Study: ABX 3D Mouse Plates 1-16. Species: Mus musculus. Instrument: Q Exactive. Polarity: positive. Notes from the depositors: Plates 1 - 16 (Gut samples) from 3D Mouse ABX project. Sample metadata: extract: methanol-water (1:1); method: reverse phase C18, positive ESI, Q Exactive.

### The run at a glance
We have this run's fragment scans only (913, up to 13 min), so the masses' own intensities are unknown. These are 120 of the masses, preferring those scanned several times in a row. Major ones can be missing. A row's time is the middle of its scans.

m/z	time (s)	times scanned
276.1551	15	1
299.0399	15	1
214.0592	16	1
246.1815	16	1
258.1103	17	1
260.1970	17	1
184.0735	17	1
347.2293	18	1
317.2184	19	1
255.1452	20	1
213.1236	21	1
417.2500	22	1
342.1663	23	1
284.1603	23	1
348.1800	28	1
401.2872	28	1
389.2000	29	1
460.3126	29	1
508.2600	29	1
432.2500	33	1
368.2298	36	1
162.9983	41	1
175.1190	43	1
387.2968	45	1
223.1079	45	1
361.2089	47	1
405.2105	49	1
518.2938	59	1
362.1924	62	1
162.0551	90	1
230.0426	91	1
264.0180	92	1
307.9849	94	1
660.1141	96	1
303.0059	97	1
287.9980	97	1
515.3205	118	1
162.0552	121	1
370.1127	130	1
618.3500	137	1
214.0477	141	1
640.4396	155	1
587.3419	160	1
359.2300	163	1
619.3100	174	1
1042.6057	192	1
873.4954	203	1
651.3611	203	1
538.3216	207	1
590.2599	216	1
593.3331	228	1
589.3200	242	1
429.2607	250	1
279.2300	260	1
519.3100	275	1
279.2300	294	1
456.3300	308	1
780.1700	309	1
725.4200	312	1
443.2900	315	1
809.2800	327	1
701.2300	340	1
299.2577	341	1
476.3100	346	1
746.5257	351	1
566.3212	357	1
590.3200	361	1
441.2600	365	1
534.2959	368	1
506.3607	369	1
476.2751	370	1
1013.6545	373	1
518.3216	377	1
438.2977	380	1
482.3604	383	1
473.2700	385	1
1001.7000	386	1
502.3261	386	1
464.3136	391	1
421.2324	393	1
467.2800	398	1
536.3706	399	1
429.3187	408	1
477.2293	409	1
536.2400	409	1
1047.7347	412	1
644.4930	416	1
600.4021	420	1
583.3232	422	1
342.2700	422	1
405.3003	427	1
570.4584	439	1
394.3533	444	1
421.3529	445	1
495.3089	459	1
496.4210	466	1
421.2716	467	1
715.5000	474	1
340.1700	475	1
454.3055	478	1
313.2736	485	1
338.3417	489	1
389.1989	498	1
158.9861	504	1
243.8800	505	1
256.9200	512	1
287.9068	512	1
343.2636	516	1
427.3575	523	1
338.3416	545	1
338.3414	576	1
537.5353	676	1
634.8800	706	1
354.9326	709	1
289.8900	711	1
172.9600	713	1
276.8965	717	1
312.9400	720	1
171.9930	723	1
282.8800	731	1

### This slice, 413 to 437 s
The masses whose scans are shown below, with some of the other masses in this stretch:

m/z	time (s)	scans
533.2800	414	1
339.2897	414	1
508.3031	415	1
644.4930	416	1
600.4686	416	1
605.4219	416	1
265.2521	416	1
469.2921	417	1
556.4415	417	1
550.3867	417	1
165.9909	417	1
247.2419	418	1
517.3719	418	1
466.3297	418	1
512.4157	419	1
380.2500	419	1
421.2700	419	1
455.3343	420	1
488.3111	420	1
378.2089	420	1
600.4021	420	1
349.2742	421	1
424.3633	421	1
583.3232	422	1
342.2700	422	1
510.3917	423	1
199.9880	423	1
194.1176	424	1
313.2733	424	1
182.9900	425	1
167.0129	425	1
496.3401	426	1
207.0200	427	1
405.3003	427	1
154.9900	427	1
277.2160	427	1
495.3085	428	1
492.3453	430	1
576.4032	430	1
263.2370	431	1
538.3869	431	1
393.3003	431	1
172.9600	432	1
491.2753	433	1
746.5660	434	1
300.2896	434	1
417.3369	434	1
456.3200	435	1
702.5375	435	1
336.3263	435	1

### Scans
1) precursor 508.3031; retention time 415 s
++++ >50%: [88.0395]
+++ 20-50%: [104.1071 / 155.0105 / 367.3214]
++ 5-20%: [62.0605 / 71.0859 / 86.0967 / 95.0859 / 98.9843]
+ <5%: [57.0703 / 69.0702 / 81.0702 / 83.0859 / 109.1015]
Best ion formula, uncertain: C24H47NO8P+. Confidence 0.81.
Annotated peaks: 367.3214: C23H43O3+ (CH4NO5P lost) | 155.0105: C3H8O5P+ | 109.1015: C8H13+ | 104.1071: C5H14NO+ | 98.9843: H4O4P+ | 95.0859: C7H11+ | 88.0395: C3H6NO2+ | 86.0967: C5H12N+ | 83.0859: C6H11+ | 81.0702: C6H9+ | 71.0859: C5H11+ | 69.0702: C5H9+ | 62.0605: C2H8NO+ | 57.0703: C4H9+

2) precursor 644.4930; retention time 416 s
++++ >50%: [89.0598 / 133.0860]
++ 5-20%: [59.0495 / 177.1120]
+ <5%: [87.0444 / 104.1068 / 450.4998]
Likely formula C32H66O11 ([M+NH4]+, ion C32H70NO11+). Confidence 0.88.
Annotated peaks: 177.1120: C8H17O4+ | 133.0860: C6H13O3+ | 89.0598: C4H9O2+ | 87.0444: C4H7O2+ | 59.0495: C3H7O+
Ranked candidates for C32H66O11 [M+NH4]+: CCCCCCCCCCCCOCCOCCOCCOCCOCCOCCOCCOCCOCCOCCO, p=37% | CC(C)CC(C)CC(CC(C)C)OCCOCCOCCOCCOCCOCCOCCOCCOCCOCCO, p=6% | CCCCCCCCCCC(C)OCCOCCOCCOCCOCCOCCOCCOCCOCCOCCO (in silico), p=4% | something else, p=53%

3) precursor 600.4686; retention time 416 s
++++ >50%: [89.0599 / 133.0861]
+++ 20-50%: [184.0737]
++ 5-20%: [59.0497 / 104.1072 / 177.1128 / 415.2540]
[M+NH4]+ of C30H62O10; probably Polidocanol, CCCCCCCCCCCCOCCOCCOCCOCCOCCOCCOCCOCCOCCO or a near isomer. Confidence 0.86.
Annotated peaks: 415.2540: C18H39O10+ (C12H27N lost) | 177.1128: C8H17O4+ | 133.0861: C6H13O3+ | 89.0599: C4H9O2+ | 59.0497: C3H7O+

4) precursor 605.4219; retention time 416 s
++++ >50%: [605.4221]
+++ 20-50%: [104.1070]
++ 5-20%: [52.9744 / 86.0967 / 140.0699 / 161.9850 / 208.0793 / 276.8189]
Elutes with scan 3, and together they fit one molecule, C30H62O10, as [M+NH4]+ there and [M+Na]+ here. Without that clue: Best ion formula, uncertain: C35H58N4NaOS+. This scan alone may not settle the call. Confidence 0.72.
Annotated peaks: 605.4221: precursor | 208.0793: C11H14NOS+ | 140.0699: C5H8N4O+• | 104.1070: C5H14NO+ | 86.0967: C5H12N+

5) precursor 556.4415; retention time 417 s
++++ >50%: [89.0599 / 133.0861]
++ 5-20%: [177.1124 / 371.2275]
[M+NH4]+ of C28H58O9; probably Octaethylene glycol monododecyl ether, CCCCCCCCCCCCOCCOCCOCCOCCOCCOCCOCCOCCO or a near isomer. Confidence 0.75. Likely class: Organooxygen compounds.
Annotated peaks: 371.2275: C16H35O9+ (C12H27N lost) | 177.1124: C8H17O4+ | 133.0861: C6H13O3+ | 89.0599: C4H9O2+

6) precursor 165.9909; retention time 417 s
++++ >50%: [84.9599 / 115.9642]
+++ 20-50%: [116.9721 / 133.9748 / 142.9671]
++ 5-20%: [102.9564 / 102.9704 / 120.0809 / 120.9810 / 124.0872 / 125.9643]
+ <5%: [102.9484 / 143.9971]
Reads as inorganic or metal-containing ion. Confidence 0.80.

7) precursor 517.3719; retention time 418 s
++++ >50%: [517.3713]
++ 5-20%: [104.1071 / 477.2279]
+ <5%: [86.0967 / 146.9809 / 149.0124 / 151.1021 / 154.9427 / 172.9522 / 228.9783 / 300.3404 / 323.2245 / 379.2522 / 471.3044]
Fragments with one fitting formula: 104.1071 C5H14NO+, 86.0967 C5H12N+.

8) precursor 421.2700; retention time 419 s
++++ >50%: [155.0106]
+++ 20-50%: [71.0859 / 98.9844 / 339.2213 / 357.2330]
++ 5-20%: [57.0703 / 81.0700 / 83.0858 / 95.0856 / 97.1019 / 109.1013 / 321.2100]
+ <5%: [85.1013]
Best ion formula, uncertain: C21H42O6P+. Confidence 0.56.
Annotated peaks: 155.0106: C3H8O5P+ | 109.1013: C8H13+ | 98.9844: H4O4P+ | 97.1019: C7H13+ | 95.0856: C7H11+ | 85.1013: C6H13+ | 83.0858: C6H11+ | 81.0700: C6H9+ | 71.0859: C5H11+ | 57.0703: C4H9+
Ranked candidates for C21H41O6P [M+H]+: CPA(18:0/0:0), CCCCCCCCCCCCCCCCCC(=O)OCC1COP(=O)(O)O1, p=38% | something else, p=62%

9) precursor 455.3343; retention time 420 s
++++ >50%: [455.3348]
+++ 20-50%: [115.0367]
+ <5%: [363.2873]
Likely formula C24H48O6 ([M+Na]+, ion C24H48NaO6+). Confidence 1.00.
Annotated peaks: 455.3348: precursor | 363.2873: C21H40NaO3+ (C3H8O3 lost) | 115.0367: C3H8NaO3+

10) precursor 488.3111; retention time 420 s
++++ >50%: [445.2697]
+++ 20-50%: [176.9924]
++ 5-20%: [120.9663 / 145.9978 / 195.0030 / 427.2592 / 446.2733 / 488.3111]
Likely the lipid LPE O-18:1 (C23H48NO6P, [M+Na]+). Confidence 0.72.
Annotated peaks: 488.3111: precursor | 445.2697: C21H43NaO6P+ (C2H5N lost) | 427.2592: C21H41NaO5P+ (C2H7NO lost) | 195.0030: C3H9NaO6P+ | 176.9924: C3H7NaO5P+ | 145.9978: C2H6NNaO3P+

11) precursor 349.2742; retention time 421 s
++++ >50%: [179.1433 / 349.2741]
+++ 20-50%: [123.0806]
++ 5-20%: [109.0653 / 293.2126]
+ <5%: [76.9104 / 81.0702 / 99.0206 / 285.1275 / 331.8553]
Tentatively 12,15-Epoxy-13,14-dimethyleicosa-10,12,14-trienoic acid, CCCCCc1oc(C=CCCCCCCCCC(=O)O)c(C)c1C or a related isomer (C22H36O3, [M+H]+). Confidence 0.50.
Annotated peaks: 349.2741: precursor | 293.2126: C18H29O3+ (C4H8 lost) | 179.1433: C12H19O+ (C10H18O2 lost) | 123.0806: C8H11O+ | 109.0653: C7H9O+ | 81.0702: C6H9+
Ranked candidates for C22H36O3 [M+H]+: 12,15-Epoxy-13,14-dimethyleicosa-10,12,14-trienoic acid, CCCCCc1oc(C=CCCCCCCCCC(=O)O)c(C)c1C, p=38% | something else, p=62%

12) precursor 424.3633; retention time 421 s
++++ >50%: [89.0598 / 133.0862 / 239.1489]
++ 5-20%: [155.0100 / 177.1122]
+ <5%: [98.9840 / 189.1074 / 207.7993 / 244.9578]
[M+NH4]+ of C22H46O6; probably Laureth-5, CCCCCCCCCCCCOCCOCCOCCOCCOCCO or a near isomer. Confidence 0.76. Likely class: Organooxygen compounds.
Annotated peaks: 239.1489: C10H23O6+ (C12H27N lost)
Ranked candidates for C22H46O6 [M+NH4]+: Laureth-5, CCCCCCCCCCCCOCCOCCOCCOCCOCCO, p=48% | CCCCCCCCCCC(C)OCCOCCOCCOCCOCCO, p=17% | CCCCCCCCCC(CC)OCCOCCOCCOCCOCCO, p=9% | CCCCCCCC(CCCC)OCCOCCOCCOCCOCCO, p=4% | something else, p=22%

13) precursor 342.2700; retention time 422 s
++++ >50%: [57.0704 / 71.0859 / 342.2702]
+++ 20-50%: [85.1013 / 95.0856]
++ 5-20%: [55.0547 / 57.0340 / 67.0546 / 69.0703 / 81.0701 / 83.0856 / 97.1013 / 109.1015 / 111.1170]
Fragments with one fitting formula: 111.1170 C8H15+, 109.1015 C8H13+, 97.1013 C7H13+, 95.0856 C7H11+, 85.1013 C6H13+, 83.0856 C6H11+, 81.0701 C6H9+, 71.0859 C5H11+, 69.0703 C5H9+, 67.0546 C5H7+, 57.0704 C4H9+, 57.0340 C3H5O+, 55.0547 C4H7+.

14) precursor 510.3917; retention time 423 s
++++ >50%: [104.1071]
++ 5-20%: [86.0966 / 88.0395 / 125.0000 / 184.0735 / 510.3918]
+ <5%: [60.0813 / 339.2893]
Likely formula C26H56NO6P ([M+H]+, ion C26H57NO6P+). Confidence 0.90.
Annotated peaks: 510.3918: precursor | 184.0735: C5H15NO4P+ | 125.0000: C2H6O4P+ | 104.1071: C5H14NO+ | 88.0395: C3H6NO2+ | 86.0966: C5H12N+ | 60.0813: C3H10N+

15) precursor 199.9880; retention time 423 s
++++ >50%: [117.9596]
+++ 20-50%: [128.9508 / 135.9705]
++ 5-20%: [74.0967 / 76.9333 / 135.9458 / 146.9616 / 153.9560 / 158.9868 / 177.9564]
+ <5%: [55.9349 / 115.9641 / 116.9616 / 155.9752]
Reads as inorganic or metal-containing ion. Confidence 0.80.

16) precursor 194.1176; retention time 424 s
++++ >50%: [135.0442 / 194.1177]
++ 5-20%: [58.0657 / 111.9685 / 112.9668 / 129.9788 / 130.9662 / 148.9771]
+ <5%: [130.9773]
Likely formula C11H16NO2 ([M]+, ion C11H16NO2+). Confidence 0.74.
Annotated peaks: 194.1177: precursor | 135.0442: C8H7O2+ (C3H9N lost) | 58.0657: C3H8N+ (C8H8O2 lost)
Ranked candidates for C11H16NO2 [M]+: (4-carboxyphenyl)methyl-trimethylazanium, C[N+](C)(C)Cc1ccc(C(=O)O)cc1, p=51% | something else, p=49%

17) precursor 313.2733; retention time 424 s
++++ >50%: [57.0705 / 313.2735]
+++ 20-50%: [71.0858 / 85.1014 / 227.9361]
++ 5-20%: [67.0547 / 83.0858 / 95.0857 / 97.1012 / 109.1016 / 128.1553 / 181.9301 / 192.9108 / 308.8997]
Likely the lipid MG 16:0 (C19H38O4, [M+H-H2O]+). Confidence 0.79.
Annotated peaks: 313.2735: precursor | 109.1016: C8H13+ | 97.1012: C7H13+ | 95.0857: C7H11+ | 85.1014: C6H13+ | 83.0858: C6H11+ | 71.0858: C5H11+ | 67.0547: C5H7+ | 57.0705: C4H9+

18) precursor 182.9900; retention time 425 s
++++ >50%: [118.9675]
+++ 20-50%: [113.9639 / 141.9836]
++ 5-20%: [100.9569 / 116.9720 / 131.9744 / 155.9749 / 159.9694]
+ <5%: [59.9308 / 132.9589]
Reads as inorganic or metal-containing ion. Confidence 0.80.

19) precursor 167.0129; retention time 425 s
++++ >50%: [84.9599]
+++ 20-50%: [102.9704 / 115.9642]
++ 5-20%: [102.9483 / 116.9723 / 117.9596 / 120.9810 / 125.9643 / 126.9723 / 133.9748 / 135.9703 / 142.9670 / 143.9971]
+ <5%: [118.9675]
Reads as inorganic or metal-containing ion. Confidence 0.80.

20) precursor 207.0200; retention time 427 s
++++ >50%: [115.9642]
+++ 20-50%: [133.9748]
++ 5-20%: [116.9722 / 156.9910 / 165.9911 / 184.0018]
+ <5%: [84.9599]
Reads as inorganic or metal-containing ion. This scan alone may not settle the call. Confidence 0.78.

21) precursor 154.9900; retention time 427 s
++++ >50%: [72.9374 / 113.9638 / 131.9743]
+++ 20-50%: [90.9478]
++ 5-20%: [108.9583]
Reads as inorganic or metal-containing ion. Confidence 0.80.

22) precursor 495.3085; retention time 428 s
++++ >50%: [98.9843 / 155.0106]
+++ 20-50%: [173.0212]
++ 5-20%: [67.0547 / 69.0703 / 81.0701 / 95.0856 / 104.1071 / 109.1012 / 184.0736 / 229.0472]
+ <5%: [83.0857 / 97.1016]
Likely formula C24H47O8P ([M+H]+, ion C24H48O8P+). Confidence 0.99. Likely class: Glycerophospholipids.
Annotated peaks: 229.0472: C6H14O7P+ | 173.0212: C3H10O6P+ | 155.0106: C3H8O5P+ | 109.1012: C8H13+ | 98.9843: H4O4P+ | 97.1016: C7H13+ | 95.0856: C7H11+ | 83.0857: C6H11+ | 81.0701: C6H9+ | 69.0703: C5H9+ | 67.0547: C5H7+

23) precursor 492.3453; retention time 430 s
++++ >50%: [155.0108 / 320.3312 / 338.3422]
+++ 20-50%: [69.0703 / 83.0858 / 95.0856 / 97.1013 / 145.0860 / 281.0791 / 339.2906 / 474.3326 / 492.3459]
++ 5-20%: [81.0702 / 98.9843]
A weak lead: LPE O-20:2, C25H50NO6P, [M+H]+. Confidence 0.53.
Annotated peaks: 492.3459: precursor | 339.2906: C21H39O3+ (C4H12NO3P lost) | 338.3422: C22H44NO+ (C3H7O5P lost) | 320.3312: C22H42N+ (C3H9O6P lost) | 155.0108: C3H8O5P+ | 145.0860: C7H13O3+ | 98.9843: H4O4P+ | 97.1013: C7H13+ | 95.0856: C7H11+ | 83.0858: C6H11+ | 81.0702: C6H9+ | 69.0703: C5H9+

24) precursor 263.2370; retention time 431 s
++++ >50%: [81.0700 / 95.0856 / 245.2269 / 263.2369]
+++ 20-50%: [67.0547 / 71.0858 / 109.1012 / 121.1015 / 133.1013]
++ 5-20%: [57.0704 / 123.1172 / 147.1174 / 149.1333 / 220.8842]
The ion is C18H31O+. Confidence 1.00.
Annotated peaks: 263.2369: precursor | 245.2269: C18H29+ (H2O lost) | 149.1333: C11H17+ (C7H14O lost) | 147.1174: C11H15+ (C7H16O lost) | 133.1013: C10H13+ (C8H18O lost) | 123.1172: C9H15+ (C9H16O lost) | 121.1015: C9H13+ (C9H18O lost) | 109.1012: C8H13+ (C10H18O lost) | 95.0856: C7H11+ (C11H20O lost) | 81.0700: C6H9+ (C12H22O lost) | 71.0858: C5H11+ (C13H20O lost) | 67.0547: C5H7+ (C13H24O lost) | 57.0704: C4H9+

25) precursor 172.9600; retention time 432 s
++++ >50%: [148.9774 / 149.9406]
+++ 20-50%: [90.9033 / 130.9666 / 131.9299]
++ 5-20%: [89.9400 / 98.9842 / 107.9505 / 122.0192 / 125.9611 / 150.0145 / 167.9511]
Reads as inorganic or metal-containing ion. Confidence 0.80.

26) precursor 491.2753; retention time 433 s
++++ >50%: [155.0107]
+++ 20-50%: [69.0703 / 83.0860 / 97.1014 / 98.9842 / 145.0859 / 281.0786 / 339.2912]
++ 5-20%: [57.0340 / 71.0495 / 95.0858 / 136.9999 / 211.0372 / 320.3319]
A weak lead: LPG O-16:1, C22H45O8P, [M+Na]+. Another ion of the same compound would help confirm this. Confidence 0.62.
Annotated peaks: 339.2912: C21H39O3+ | 281.0786: C10H18O7P+ | 145.0859: C7H13O3+ | 97.1014: C7H13+ | 95.0858: C7H11+ | 83.0860: C6H11+ | 71.0495: C4H7O+ | 69.0703: C5H9+ | 57.0340: C3H5O+

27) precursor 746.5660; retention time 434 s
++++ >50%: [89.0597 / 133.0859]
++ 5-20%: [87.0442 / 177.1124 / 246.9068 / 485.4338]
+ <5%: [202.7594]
Likely formula C37H76O13 ([M+NH4]+, ion C37H80NO13+). Confidence 0.88. Likely class: Organooxygen compounds.
Annotated peaks: 177.1124: C8H17O4+ | 133.0859: C6H13O3+ | 89.0597: C4H9O2+ | 87.0442: C4H7O2+
Ranked candidates for C37H76O13 [M+NH4]+: CCCCCCCCCCCCCOCCOCCOCCOCCOCCOCCOCCOCCOCCOCCOCCOCCO, p=46% | CC(C)CCCCCCCCCCOCCOCCOCCOCCOCCOCCOCCOCCOCCOCCOCCOCCO, p=4% | something else, p=50%

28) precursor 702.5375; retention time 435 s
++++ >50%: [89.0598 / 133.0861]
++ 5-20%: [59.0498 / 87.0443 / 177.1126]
Best ion formula, uncertain: C35H76NO12+. Confidence 0.58.
Annotated peaks: 177.1126: C8H17O4+ | 133.0861: C6H13O3+ | 89.0598: C4H9O2+ | 87.0443: C4H7O2+ | 59.0498: C3H7O+
Ranked candidates for C35H72O12 [M+NH4]+: CCCCCCCCCCCCCOCCOCCOCCOCCOCCOCCOCCOCCOCCOCCOCCO, p=41% | something else, p=59%

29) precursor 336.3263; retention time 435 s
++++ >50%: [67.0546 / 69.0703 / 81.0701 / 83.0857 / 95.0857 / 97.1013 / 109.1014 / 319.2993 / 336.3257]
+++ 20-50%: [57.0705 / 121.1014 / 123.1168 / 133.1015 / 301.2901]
A weak lead: FA 22:2 amide, C22H41NO, [M+H]+. Confidence 0.92.
Annotated peaks: 336.3257: precursor | 319.2993: C22H39O+ (NH3 lost) | 301.2901: C22H37+ (H2O + NH3 lost) | 133.1015: C10H13+ | 123.1168: C9H15+ | 121.1014: C9H13+ | 109.1014: C8H13+ | 97.1013: C7H13+ | 95.0857: C7H11+ | 83.0857: C6H11+ | 81.0701: C6H9+ | 69.0703: C5H9+ | 67.0546: C5H7+ | 57.0705: C4H9+

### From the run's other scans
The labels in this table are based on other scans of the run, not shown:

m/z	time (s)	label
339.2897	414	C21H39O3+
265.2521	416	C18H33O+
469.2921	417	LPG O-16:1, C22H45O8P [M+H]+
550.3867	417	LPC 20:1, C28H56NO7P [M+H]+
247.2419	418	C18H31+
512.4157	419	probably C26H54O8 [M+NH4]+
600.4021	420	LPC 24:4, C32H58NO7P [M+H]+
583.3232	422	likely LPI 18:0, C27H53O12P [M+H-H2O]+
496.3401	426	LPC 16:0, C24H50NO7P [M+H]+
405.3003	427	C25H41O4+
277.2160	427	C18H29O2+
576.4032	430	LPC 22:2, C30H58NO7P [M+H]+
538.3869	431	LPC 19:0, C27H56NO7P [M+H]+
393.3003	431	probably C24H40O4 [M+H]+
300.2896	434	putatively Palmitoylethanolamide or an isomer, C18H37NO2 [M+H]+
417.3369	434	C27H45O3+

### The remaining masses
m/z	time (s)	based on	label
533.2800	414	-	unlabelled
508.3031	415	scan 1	tentatively C24H47NO8P+
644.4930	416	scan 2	probably C32H66O11 [M+NH4]+
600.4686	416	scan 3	likely Polidocanol or an isomer, C30H62O10 [M+NH4]+, usually a lab contaminant
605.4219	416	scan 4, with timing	tentatively C35H58N4NaOS+, though it may just be [M+Na]+ of the molecule that gives 600.4686 (likely Polidocanol or an isomer), usually a lab contaminant
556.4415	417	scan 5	likely Octaethylene glycol monododecyl ether or an isomer, C28H58O9 [M+NH4]+, usually a lab contaminant
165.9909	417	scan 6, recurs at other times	probably an inorganic or metal-containing ion (perhaps background, or a peak's tail)
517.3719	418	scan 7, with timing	probably [M+Na]+ of the molecule that gives 512.4157 (C26H54O8)
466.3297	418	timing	probably [M+H]+ of the molecule that gives 488.3111 (likely LPE O-18:1)
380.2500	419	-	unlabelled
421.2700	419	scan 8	tentatively C21H42O6P+
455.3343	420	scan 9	probably C24H48O6 [M+Na]+
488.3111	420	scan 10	likely LPE O-18:1, C23H48NO6P [M+Na]+
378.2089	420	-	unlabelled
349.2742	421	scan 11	tentatively 12,15-Epoxy-13,14-dimethyleicosa-10,12,14-trienoic acid or an isomer, C22H36O3 [M+H]+
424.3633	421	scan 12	likely Laureth-5 or an isomer, C22H46O6 [M+NH4]+, usually a lab contaminant
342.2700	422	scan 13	unlabelled
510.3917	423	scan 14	probably C26H56NO6P [M+H]+
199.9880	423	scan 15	probably an inorganic or metal-containing ion
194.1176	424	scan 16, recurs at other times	probably C11H16NO2 [M]+ (perhaps background, or a peak's tail)
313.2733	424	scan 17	likely MG 16:0, C19H38O4 [M+H-H2O]+
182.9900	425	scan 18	probably an inorganic or metal-containing ion
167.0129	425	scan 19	probably an inorganic or metal-containing ion
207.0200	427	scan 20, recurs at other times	probably an inorganic or metal-containing ion (perhaps background, or a peak's tail)
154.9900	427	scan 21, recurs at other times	probably an inorganic or metal-containing ion (perhaps background, or a peak's tail)
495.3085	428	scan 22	probably C24H47O8P [M+H]+
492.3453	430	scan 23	tentatively LPE O-20:2, C25H50NO6P [M+H]+
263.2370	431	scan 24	C18H31O+
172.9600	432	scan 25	probably an inorganic or metal-containing ion
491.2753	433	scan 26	tentatively LPG O-16:1, C22H45O8P [M+Na]+
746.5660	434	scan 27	probably C37H76O13 [M+NH4]+
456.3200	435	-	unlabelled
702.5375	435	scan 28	tentatively C35H76NO12+
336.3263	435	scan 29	tentatively FA 22:2 amide, C22H41NO [M+H]+, usually a lab contaminant

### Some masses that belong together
- At 419 s, 2 masses probably come from one molecule, C26H54O8: 512.4157 [M+NH4]+ and 517.3719 [M+Na]+.
- At 420 s, 2 masses probably come from one molecule, likely LPE O-18:1 (C23H48NO6P): 488.3111 [M+Na]+ and 466.3297 [M+H]+.